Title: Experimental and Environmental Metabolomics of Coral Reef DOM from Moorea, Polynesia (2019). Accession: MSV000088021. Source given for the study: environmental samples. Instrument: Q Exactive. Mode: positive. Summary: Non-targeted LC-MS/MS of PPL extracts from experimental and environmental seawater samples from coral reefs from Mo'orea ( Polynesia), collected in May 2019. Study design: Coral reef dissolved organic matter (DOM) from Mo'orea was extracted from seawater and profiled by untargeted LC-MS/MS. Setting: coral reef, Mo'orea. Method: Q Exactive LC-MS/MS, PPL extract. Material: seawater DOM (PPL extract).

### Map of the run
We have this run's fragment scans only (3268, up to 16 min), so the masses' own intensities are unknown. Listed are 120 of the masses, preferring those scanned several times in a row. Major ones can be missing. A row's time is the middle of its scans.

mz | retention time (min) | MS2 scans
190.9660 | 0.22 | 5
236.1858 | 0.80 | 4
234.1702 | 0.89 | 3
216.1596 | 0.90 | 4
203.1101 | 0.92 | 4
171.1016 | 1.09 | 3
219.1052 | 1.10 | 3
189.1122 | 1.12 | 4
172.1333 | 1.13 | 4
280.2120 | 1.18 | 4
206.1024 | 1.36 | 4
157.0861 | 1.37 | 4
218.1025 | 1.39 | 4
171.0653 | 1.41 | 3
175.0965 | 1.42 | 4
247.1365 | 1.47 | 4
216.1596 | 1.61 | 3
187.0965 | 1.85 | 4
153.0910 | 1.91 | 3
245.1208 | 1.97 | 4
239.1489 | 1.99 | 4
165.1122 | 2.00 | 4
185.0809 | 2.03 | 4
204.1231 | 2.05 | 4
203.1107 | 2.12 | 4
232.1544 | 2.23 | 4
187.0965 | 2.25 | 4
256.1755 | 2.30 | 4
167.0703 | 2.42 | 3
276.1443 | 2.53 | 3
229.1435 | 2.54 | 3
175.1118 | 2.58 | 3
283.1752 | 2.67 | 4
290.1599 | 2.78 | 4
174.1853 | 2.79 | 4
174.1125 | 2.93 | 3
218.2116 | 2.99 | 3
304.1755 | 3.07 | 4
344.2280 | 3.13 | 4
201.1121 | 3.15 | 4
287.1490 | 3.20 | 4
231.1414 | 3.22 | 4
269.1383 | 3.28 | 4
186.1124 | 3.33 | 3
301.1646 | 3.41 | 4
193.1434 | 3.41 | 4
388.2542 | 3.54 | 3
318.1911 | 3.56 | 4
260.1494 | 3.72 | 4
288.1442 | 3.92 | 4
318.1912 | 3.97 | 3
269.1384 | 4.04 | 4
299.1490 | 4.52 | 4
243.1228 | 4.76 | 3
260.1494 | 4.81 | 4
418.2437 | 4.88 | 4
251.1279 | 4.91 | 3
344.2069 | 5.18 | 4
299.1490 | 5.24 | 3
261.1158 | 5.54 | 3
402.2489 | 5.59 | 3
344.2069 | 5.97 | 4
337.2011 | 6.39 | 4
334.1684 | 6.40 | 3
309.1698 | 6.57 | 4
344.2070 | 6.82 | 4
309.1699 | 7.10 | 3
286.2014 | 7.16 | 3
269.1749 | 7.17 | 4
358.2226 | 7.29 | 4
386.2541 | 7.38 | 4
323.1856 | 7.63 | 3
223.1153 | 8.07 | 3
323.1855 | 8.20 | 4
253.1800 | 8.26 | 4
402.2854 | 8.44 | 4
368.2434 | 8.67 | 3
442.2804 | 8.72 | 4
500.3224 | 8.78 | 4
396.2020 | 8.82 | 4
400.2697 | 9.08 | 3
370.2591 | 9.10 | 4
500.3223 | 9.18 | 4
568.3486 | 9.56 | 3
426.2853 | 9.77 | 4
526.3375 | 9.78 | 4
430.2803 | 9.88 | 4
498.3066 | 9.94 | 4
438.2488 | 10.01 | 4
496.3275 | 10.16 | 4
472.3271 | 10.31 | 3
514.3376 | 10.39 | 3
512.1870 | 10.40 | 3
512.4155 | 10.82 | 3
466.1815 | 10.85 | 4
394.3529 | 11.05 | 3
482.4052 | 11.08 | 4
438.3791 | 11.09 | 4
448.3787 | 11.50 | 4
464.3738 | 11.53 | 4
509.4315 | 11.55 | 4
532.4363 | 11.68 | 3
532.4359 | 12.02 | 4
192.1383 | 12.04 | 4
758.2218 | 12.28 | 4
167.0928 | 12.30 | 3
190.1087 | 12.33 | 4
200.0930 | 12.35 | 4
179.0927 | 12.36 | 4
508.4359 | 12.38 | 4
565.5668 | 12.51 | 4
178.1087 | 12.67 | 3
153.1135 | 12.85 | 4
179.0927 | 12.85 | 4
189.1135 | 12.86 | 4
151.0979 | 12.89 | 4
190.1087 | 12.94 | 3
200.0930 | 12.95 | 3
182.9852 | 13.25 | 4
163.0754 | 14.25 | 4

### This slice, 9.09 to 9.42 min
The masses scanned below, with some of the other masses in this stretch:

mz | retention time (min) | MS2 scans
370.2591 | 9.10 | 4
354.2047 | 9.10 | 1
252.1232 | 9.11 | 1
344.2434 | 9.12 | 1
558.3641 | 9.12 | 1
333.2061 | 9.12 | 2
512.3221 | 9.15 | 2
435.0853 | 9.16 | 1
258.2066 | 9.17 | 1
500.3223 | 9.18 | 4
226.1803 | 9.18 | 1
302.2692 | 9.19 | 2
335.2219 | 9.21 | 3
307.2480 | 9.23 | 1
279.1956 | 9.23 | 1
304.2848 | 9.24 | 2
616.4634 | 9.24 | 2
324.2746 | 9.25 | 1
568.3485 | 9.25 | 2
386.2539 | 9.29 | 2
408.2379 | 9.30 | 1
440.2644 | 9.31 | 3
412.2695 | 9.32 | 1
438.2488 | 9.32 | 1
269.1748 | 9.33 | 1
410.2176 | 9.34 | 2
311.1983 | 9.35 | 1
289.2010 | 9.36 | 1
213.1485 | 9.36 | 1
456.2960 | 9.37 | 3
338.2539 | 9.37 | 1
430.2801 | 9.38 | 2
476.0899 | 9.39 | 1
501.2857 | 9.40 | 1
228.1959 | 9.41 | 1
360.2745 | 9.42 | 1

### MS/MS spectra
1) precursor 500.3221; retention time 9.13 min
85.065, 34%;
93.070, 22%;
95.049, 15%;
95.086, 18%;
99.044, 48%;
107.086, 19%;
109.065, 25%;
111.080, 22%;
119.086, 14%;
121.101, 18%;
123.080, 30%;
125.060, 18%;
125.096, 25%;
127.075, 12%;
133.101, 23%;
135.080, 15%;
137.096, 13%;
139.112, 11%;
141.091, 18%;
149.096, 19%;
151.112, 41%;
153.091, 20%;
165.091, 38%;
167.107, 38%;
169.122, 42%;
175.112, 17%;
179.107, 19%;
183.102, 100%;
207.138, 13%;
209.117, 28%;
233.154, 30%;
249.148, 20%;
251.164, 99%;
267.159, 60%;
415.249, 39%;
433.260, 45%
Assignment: Ion C26H46NO8+, likely [M+NH4]+ of C26H42O8; structure open.
Peak formulas, by exact mass: m/z 85.065 C5H9O+; m/z 93.070 C7H9+; m/z 95.049 C6H7O+; m/z 95.086 C7H11+; m/z 99.044 C5H7O2+; m/z 107.086 C8H11+; m/z 109.065 C7H9O+; m/z 111.080 C7H11O+; m/z 119.086 C9H11+; m/z 139.112 C9H15O+; m/z 141.091 C8H13O2+; m/z 151.112 C10H15O+; m/z 169.122 C10H17O2+; m/z 175.112 C12H15O+; m/z 179.107 C11H15O2+; m/z 183.102 C10H15O3+; m/z 207.138 C13H19O2+; m/z 209.117 C12H17O3+; m/z 233.154 C15H21O2+; m/z 249.148 C15H21O3+; m/z 251.164 C15H23O3+; m/z 267.159 C15H23O4+; m/z 415.249 C25H35O5+; m/z 433.260 C25H37O6+

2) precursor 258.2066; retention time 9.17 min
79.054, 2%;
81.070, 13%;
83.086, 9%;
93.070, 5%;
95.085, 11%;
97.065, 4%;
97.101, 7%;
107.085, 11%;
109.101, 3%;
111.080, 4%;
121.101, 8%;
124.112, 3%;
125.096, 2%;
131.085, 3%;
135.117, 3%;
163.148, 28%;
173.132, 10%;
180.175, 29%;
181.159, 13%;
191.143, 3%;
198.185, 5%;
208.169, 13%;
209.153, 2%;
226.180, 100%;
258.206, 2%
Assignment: Ion C14H28NO3+, likely [M+H]+ of C14H27NO3; structure open.
Peak formulas, by exact mass: m/z 81.070 C6H9+; m/z 83.086 C6H11+; m/z 93.070 C7H9+; m/z 95.085 C7H11+; m/z 97.101 C7H13+; m/z 107.085 C8H11+; m/z 163.148 C12H19+; m/z 173.132 C13H17+; m/z 180.175 C12H22N+ loss of C2H6O3; m/z 181.159 C12H21O+ loss of C2H7NO2; m/z 198.185 C12H24NO+ loss of C2H4O2; m/z 208.169 C13H22NO+; m/z 226.180 C13H24NO2+ loss of CH4O; m/z 258.206 precursor
Possible structures for C14H27NO3 [M+H]+ (probability): COC(=O)CCCCCCCCCCCC(N)=O (in silico) (9%); 14-amino-14-oxotetradecanoic acid, NC(=O)CCCCCCCCCCCCC(=O)O (in silico) (3%); something else (88%)

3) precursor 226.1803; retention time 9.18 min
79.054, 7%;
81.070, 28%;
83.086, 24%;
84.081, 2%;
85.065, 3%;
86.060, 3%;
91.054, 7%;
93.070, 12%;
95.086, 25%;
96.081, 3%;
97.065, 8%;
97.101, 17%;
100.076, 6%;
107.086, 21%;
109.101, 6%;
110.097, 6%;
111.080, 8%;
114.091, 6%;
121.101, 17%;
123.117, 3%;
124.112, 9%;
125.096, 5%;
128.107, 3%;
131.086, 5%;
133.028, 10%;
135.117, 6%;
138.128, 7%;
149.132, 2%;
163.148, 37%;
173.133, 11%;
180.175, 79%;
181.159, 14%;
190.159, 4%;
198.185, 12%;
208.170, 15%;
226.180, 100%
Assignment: Level 3: related to the [M+H-H2O]+ ion of Brassylic acid, O=C(O)CCCCCCCCCCCC(=O)O, with +HN -O (-0.9840 Da). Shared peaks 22, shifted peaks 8. That gives C13H24NO2+. Likely change: O replaced by NH (such as acid to amide). The formula is firmer than the structure.
Peak formulas, by exact mass: m/z 79.054 C6H7+; m/z 81.070 C6H9+; m/z 83.086 C6H11+; m/z 84.081 C5H10N+; m/z 85.065 C5H9O+; m/z 91.054 C7H7+; m/z 93.070 C7H9+; m/z 95.086 C7H11+; m/z 96.081 C6H10N+; m/z 97.065 C6H9O+; m/z 97.101 C7H13+; m/z 100.076 C5H10NO+; m/z 107.086 C8H11+; m/z 109.101 C8H13+; m/z 110.097 C7H12N+; m/z 111.080 C7H11O+; m/z 114.091 C6H12NO+; m/z 123.117 C9H15+; m/z 124.112 C8H14N+; m/z 128.107 C7H14NO+ loss of C6H10O; m/z 131.086 C10H11+; m/z 135.117 C10H15+ loss of C3H9NO2; m/z 138.128 C9H16N+ loss of C4H8O2; m/z 149.132 C11H17+ loss of C2H7NO2; m/z 163.148 C12H19+ loss of CH5NO2; m/z 173.133 C13H17+ loss of 2 H2O + NH3; m/z 180.175 C12H22N+ loss of CH2O2; m/z 181.159 C12H21O+ loss of CH3NO; m/z 190.159 C13H20N+ loss of 2 H2O; m/z 208.170 C13H22NO+ loss of H2O; m/z 226.180 precursor

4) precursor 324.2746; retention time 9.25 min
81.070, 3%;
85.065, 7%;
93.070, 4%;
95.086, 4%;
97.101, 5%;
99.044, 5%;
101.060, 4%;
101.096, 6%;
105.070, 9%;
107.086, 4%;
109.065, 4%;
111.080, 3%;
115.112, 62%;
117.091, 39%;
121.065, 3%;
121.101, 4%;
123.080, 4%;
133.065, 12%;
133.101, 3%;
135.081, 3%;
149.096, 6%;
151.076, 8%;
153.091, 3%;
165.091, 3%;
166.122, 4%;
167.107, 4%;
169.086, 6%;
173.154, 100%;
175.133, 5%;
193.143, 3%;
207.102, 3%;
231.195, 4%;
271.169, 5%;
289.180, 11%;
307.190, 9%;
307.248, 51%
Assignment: Ion C16H38NO5+, likely [M+NH4]+ of C16H34O5; structure open. Class: Organooxygen compounds.
Peak formulas, by exact mass: m/z 85.065 C5H9O+; m/z 95.086 C7H11+; m/z 97.101 C7H13+; m/z 99.044 C5H7O2+; m/z 101.060 C5H9O2+; m/z 101.096 C6H13O+; m/z 105.070 C8H9+; m/z 107.086 C8H11+; m/z 109.065 C7H9O+; m/z 115.112 C7H15O+; m/z 117.091 C6H13O2+; m/z 173.154 C10H21O2+; m/z 175.133 C9H19O3+; m/z 307.248 C16H35O5+ loss of NH3
Possible structures for C16H34O5 [M+NH4]+ (probability): CCCCOCC(C)OCC(C)OCC(C)OCC(C)O (45%); 3-[3-[3-(3-butoxypropoxy)propoxy]propoxy]propan-1-ol, CCCCOCCCOCCCOCCCOCCCO (16%); 2-[2-[2-(2-butoxypropoxy)propoxy]propoxy]propan-1-ol, CCCCOC(C)COC(C)COC(C)COC(C)CO (4%); something else (35%)

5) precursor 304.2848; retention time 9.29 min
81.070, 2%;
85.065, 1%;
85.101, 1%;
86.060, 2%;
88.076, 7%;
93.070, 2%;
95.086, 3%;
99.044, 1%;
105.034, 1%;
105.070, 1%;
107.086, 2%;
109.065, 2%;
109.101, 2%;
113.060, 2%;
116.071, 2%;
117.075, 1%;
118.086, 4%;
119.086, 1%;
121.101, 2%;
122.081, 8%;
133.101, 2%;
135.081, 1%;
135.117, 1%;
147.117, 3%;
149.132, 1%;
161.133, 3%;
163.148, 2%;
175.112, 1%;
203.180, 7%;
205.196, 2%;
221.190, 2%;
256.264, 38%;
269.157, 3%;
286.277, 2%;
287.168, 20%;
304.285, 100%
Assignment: Tentative composition C17H38NO3+.
Peak formulas, by exact mass: m/z 81.070 C6H9+; m/z 86.060 C4H8NO+; m/z 88.076 C4H10NO+; m/z 93.070 C7H9+; m/z 95.086 C7H11+; m/z 107.086 C8H11+; m/z 109.065 C7H9O+; m/z 109.101 C8H13+; m/z 113.060 C6H9O2+; m/z 116.071 C5H10NO2+; m/z 118.086 C5H12NO2+; m/z 122.081 C4H12NO3+; m/z 147.117 C11H15+; m/z 161.133 C12H17+; m/z 163.148 C12H19+; m/z 205.196 C15H25+; m/z 256.264 C16H34NO+ loss of CH4O2; m/z 304.285 precursor
Possible structures for C17H37NO3 [M+H]+ (probability): N,N-bis(2-hydroxyethyl)tridecan-1-amine oxide, CCCCCCCCCCCCC[N+]([O-])(CCO)CCO (15%); something else (85%)

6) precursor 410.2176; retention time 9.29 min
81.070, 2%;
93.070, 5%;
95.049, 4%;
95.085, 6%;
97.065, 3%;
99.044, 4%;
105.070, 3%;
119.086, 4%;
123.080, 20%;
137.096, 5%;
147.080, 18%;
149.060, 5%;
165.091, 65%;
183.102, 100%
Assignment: Ion C21H32NO7+, likely [M+NH4]+ of C21H28O7; structure open.
Peak formulas, by exact mass: m/z 93.070 C7H9+; m/z 95.049 C6H7O+; m/z 95.085 C7H11+; m/z 147.080 C10H11O+; m/z 149.060 C9H9O2+; m/z 183.102 C10H15O3+

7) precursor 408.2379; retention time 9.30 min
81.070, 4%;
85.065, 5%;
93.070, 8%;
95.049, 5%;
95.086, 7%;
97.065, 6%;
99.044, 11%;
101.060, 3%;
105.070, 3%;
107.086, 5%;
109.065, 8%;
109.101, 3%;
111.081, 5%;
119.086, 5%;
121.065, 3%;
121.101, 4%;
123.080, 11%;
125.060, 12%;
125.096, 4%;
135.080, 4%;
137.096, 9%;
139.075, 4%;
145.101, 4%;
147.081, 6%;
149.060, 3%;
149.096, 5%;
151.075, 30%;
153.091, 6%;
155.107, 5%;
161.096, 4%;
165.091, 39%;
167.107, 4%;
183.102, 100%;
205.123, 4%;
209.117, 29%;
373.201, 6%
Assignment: Ion C22H34NO6+, likely [M+NH4]+ of C22H30O6; structure open.
Peak formulas, by exact mass: m/z 85.065 C5H9O+; m/z 93.070 C7H9+; m/z 95.049 C6H7O+; m/z 95.086 C7H11+; m/z 97.065 C6H9O+; m/z 99.044 C5H7O2+; m/z 107.086 C8H11+; m/z 109.065 C7H9O+; m/z 111.081 C7H11O+; m/z 119.086 C9H11+; m/z 147.081 C10H11O+; m/z 151.075 C9H11O2+; m/z 155.107 C9H15O2+; m/z 183.102 C10H15O3+; m/z 205.123 C13H17O2+; m/z 209.117 C12H17O3+; m/z 373.201 C22H29O5+ loss of H2O + NH3
Possible structures for C22H30O6 [M+NH4]+ (probability): CC(=CCCC1=CCOC1=O)CC1OC1C1(C)CCC(C2(C)CCC(=O)O2)O1 (in silico) (8%); Neoquassin, COC1=CC(C)C2CC3OC(O)CC4C(C)=C(OC)C(=O)C(C2(C)C1=O)C34C (7%); something else (85%)

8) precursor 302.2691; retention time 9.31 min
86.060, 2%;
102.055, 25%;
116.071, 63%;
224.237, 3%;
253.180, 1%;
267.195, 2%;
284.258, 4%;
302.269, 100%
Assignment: Likely CCCCCCCCCCCCCNC(C(=O)O)C(C)O or a close isomer (C17H35NO3, [M+H]+).
Peak formulas, by exact mass: m/z 102.055 C4H8NO2+; m/z 116.071 C5H10NO2+; m/z 224.237 C15H30N+ loss of C2H6O3; m/z 284.258 C17H34NO2+ loss of H2O; m/z 302.269 precursor

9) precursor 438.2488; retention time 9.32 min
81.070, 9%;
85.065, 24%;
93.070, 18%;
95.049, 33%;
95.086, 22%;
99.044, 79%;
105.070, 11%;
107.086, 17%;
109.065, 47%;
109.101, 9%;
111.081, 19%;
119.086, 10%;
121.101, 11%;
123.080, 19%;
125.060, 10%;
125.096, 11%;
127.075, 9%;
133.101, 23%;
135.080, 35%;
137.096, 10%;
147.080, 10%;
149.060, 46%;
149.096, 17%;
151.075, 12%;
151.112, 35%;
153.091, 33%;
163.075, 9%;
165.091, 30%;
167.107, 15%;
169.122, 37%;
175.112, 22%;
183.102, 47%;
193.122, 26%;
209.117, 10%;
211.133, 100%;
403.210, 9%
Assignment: Ion C23H36NO7+, likely [M+NH4]+ of C23H32O7; structure open.
Peak formulas, by exact mass: m/z 81.070 C6H9+; m/z 85.065 C5H9O+; m/z 93.070 C7H9+; m/z 95.049 C6H7O+; m/z 95.086 C7H11+; m/z 99.044 C5H7O2+; m/z 105.070 C8H9+; m/z 107.086 C8H11+; m/z 109.065 C7H9O+; m/z 109.101 C8H13+; m/z 111.081 C7H11O+; m/z 119.086 C9H11+; m/z 147.080 C10H11O+; m/z 149.060 C9H9O2+; m/z 151.075 C9H11O2+; m/z 151.112 C10H15O+; m/z 163.075 C10H11O2+; m/z 169.122 C10H17O2+; m/z 175.112 C12H15O+; m/z 183.102 C10H15O3+; m/z 193.122 C12H17O2+; m/z 209.117 C12H17O3+; m/z 211.133 C12H19O3+

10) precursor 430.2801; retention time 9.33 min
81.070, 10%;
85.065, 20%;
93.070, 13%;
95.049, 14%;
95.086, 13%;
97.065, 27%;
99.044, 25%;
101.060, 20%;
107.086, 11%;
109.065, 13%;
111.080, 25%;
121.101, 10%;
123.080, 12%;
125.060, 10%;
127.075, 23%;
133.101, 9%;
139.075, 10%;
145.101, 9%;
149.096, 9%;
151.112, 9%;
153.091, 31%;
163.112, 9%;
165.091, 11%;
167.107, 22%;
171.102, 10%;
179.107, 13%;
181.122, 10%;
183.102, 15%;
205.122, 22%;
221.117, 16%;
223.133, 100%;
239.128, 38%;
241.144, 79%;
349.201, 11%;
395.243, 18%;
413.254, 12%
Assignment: Ion C22H40NO7+, likely [M+NH4]+ of C22H36O7; structure open.
Peak formulas, by exact mass: m/z 81.070 C6H9+; m/z 85.065 C5H9O+; m/z 93.070 C7H9+; m/z 95.049 C6H7O+; m/z 95.086 C7H11+; m/z 97.065 C6H9O+; m/z 99.044 C5H7O2+; m/z 101.060 C5H9O2+; m/z 107.086 C8H11+; m/z 109.065 C7H9O+; m/z 111.080 C7H11O+; m/z 139.075 C8H11O2+; m/z 145.101 C11H13+; m/z 151.112 C10H15O+; m/z 163.112 C11H15O+; m/z 171.102 C9H15O3+; m/z 179.107 C11H15O2+; m/z 181.122 C11H17O2+; m/z 183.102 C10H15O3+; m/z 205.122 C13H17O2+; m/z 221.117 C13H17O3+; m/z 223.133 C13H19O3+; m/z 239.128 C13H19O4+; m/z 241.144 C13H21O4+; m/z 349.201 C20H29O5+; m/z 395.243 C22H35O6+ loss of H2O + NH3; m/z 413.254 C22H37O7+ loss of NH3

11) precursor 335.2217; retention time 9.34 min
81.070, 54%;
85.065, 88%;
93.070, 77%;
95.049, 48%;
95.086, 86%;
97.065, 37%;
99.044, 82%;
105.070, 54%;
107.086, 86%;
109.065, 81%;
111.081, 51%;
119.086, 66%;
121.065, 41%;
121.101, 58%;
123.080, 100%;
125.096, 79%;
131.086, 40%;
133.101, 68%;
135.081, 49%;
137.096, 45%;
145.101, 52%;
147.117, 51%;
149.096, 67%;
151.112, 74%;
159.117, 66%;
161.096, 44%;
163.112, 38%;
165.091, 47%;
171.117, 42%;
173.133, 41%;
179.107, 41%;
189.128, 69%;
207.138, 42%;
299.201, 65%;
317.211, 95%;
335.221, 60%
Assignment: Composition C20H31O4+; not identified further.
Peak formulas, by exact mass: m/z 81.070 C6H9+; m/z 85.065 C5H9O+; m/z 93.070 C7H9+; m/z 95.049 C6H7O+; m/z 95.086 C7H11+; m/z 97.065 C6H9O+; m/z 99.044 C5H7O2+; m/z 105.070 C8H9+; m/z 107.086 C8H11+; m/z 109.065 C7H9O+; m/z 111.081 C7H11O+; m/z 119.086 C9H11+; m/z 131.086 C10H11+; m/z 145.101 C11H13+; m/z 147.117 C11H15+; m/z 151.112 C10H15O+; m/z 159.117 C12H15+; m/z 161.096 C11H13O+; m/z 163.112 C11H15O+; m/z 171.117 C13H15+; m/z 173.133 C13H17+; m/z 179.107 C11H15O2+; m/z 189.128 C13H17O+; m/z 207.138 C13H19O2+; m/z 299.201 C20H27O2+ loss of 2 H2O; m/z 317.211 C20H29O3+ loss of H2O; m/z 335.221 precursor

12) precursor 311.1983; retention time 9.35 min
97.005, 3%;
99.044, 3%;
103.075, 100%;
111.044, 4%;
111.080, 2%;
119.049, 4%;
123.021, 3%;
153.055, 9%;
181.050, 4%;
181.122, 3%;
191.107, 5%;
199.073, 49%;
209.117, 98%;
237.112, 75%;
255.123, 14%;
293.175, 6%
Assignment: Small ions: 153.055 C8H9O3+, 103.075 C5H11O2+.

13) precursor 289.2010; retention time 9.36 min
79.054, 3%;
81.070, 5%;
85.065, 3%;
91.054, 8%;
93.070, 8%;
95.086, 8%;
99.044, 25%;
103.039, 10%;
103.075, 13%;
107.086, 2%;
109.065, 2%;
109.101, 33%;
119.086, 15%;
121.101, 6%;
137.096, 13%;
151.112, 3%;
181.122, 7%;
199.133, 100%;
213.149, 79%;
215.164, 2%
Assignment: Ion C15H29O5+, likely [M+H]+ of C15H28O5; structure open.
Peak formulas, by exact mass: m/z 81.070 C6H9+; m/z 91.054 C7H7+; m/z 93.070 C7H9+; m/z 95.086 C7H11+; m/z 99.044 C5H7O2+; m/z 103.039 C4H7O3+; m/z 103.075 C5H11O2+; m/z 109.101 C8H13+; m/z 119.086 C9H11+; m/z 199.133 C11H19O3+ loss of C4H10O2; m/z 213.149 C12H21O3+ loss of C3H8O2

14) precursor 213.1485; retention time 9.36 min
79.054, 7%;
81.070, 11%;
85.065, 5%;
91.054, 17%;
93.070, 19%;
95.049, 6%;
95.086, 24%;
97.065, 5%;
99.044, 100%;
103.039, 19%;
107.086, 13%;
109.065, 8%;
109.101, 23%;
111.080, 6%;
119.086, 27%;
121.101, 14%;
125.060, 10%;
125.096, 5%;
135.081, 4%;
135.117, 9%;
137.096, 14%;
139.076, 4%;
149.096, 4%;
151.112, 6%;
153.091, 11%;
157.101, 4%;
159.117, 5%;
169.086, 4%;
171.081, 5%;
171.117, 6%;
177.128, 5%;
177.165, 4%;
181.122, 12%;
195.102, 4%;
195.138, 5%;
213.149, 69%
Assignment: Composition C12H21O3+; not identified further.
Peak formulas, by exact mass: m/z 79.054 C6H7+; m/z 81.070 C6H9+; m/z 85.065 C5H9O+; m/z 91.054 C7H7+; m/z 93.070 C7H9+; m/z 95.049 C6H7O+; m/z 95.086 C7H11+; m/z 97.065 C6H9O+; m/z 99.044 C5H7O2+; m/z 103.039 C4H7O3+; m/z 107.086 C8H11+; m/z 109.065 C7H9O+; m/z 109.101 C8H13+; m/z 111.080 C7H11O+; m/z 119.086 C9H11+; m/z 135.117 C10H15+ loss of C2H6O3; m/z 151.112 C10H15O+ loss of C2H6O2; m/z 159.117 C12H15+ loss of 3 H2O; m/z 169.086 C9H13O3+ loss of C3H8; m/z 177.128 C12H17O+ loss of 2 H2O; m/z 181.122 C11H17O2+ loss of CH4O; m/z 195.138 C12H19O2+ loss of H2O; m/z 213.149 precursor

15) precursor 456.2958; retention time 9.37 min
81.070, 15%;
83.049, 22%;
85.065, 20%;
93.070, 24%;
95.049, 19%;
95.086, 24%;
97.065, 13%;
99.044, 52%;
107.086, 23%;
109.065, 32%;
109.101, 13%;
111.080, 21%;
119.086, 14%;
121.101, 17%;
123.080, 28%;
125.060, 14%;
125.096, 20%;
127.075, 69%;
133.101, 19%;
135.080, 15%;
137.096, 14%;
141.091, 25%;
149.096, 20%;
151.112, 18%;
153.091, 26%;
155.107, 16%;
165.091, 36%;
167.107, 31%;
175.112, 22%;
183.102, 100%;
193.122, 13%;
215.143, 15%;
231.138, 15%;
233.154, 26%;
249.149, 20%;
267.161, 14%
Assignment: Ion C24H42NO7+, likely [M+NH4]+ of C24H38O7; structure open.
Peak formulas, by exact mass: m/z 81.070 C6H9+; m/z 83.049 C5H7O+; m/z 85.065 C5H9O+; m/z 93.070 C7H9+; m/z 95.049 C6H7O+; m/z 95.086 C7H11+; m/z 97.065 C6H9O+; m/z 99.044 C5H7O2+; m/z 107.086 C8H11+; m/z 109.065 C7H9O+; m/z 109.101 C8H13+; m/z 111.080 C7H11O+; m/z 119.086 C9H11+; m/z 141.091 C8H13O2+; m/z 151.112 C10H15O+; m/z 155.107 C9H15O2+; m/z 175.112 C12H15O+; m/z 183.102 C10H15O3+; m/z 193.122 C12H17O2+; m/z 215.143 C15H19O+; m/z 231.138 C15H19O2+; m/z 233.154 C15H21O2+; m/z 249.149 C15H21O3+

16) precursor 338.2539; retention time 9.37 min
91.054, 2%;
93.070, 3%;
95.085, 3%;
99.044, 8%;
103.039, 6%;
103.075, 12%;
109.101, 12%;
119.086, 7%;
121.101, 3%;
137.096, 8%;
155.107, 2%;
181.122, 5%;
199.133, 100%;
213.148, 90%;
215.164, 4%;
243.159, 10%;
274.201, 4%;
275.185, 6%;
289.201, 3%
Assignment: Ion C16H36NO6+, likely [M+NH4]+ of C16H32O6; structure open. Much of the strong signal is not assigned to this ion.

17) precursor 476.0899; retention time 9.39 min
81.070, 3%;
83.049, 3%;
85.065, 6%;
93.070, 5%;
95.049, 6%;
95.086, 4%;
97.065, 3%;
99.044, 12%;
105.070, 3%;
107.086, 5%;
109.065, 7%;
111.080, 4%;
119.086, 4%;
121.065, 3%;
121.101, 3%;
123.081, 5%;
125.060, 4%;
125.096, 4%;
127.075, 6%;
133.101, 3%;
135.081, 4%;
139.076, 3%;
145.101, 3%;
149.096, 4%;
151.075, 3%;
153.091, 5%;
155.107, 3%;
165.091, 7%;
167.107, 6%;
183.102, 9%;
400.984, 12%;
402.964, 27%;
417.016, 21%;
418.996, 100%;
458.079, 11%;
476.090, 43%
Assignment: Mass differences fit H2O to 458.079, C3H9N to 417.016. Small ions: 109.065 C7H9O+, 99.044 C5H7O2+, 95.049 C6H7O+, 85.065 C5H9O+.

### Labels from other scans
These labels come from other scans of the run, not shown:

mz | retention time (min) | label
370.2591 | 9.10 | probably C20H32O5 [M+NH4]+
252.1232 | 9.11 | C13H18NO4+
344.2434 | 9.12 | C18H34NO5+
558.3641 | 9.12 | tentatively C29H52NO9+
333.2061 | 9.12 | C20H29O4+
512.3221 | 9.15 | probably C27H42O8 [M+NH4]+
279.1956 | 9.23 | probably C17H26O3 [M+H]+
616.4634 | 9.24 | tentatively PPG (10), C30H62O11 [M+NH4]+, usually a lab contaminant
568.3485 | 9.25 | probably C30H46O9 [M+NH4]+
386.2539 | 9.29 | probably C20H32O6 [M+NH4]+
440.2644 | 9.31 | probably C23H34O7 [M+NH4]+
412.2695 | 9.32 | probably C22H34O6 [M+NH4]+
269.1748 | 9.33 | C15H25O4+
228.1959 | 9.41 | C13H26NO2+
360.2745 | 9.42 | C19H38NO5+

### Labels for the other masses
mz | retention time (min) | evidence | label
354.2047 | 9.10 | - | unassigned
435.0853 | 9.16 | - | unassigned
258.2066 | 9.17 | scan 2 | probably C14H27NO3 [M+H]+
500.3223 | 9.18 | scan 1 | probably C26H42O8 [M+NH4]+
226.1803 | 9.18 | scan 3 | C13H24NO2+
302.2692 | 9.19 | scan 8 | likely CCCCCCCCCCCCCNC(C(=O)O)C(C)O or an isomer, C17H35NO3 [M+H]+
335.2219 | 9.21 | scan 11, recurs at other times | C20H31O4+ (perhaps background, or a peak's tail)
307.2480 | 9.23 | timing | probably [M+H]+ of the molecule that gives 324.2746 (C16H34O5)
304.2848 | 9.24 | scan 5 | tentatively C17H38NO3+
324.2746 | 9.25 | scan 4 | probably C16H34O5 [M+NH4]+
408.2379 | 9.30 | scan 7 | probably C22H30O6 [M+NH4]+
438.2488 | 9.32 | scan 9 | probably C23H32O7 [M+NH4]+
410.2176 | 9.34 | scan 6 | probably C21H28O7 [M+NH4]+
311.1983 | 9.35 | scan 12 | unassigned
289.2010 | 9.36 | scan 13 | probably C15H28O5 [M+H]+
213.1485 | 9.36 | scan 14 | C12H21O3+
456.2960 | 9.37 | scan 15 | probably C24H38O7 [M+NH4]+
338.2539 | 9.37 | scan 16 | probably C16H32O6 [M+NH4]+ (the spectrum may be mixed)
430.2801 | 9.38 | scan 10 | probably C22H36O7 [M+NH4]+
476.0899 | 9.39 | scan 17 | unassigned
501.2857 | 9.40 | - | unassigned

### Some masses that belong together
- At 9.25 min, 2 masses probably come from one molecule, C16H34O5: 324.2746 [M+NH4]+ and 307.2480 [M+H]+.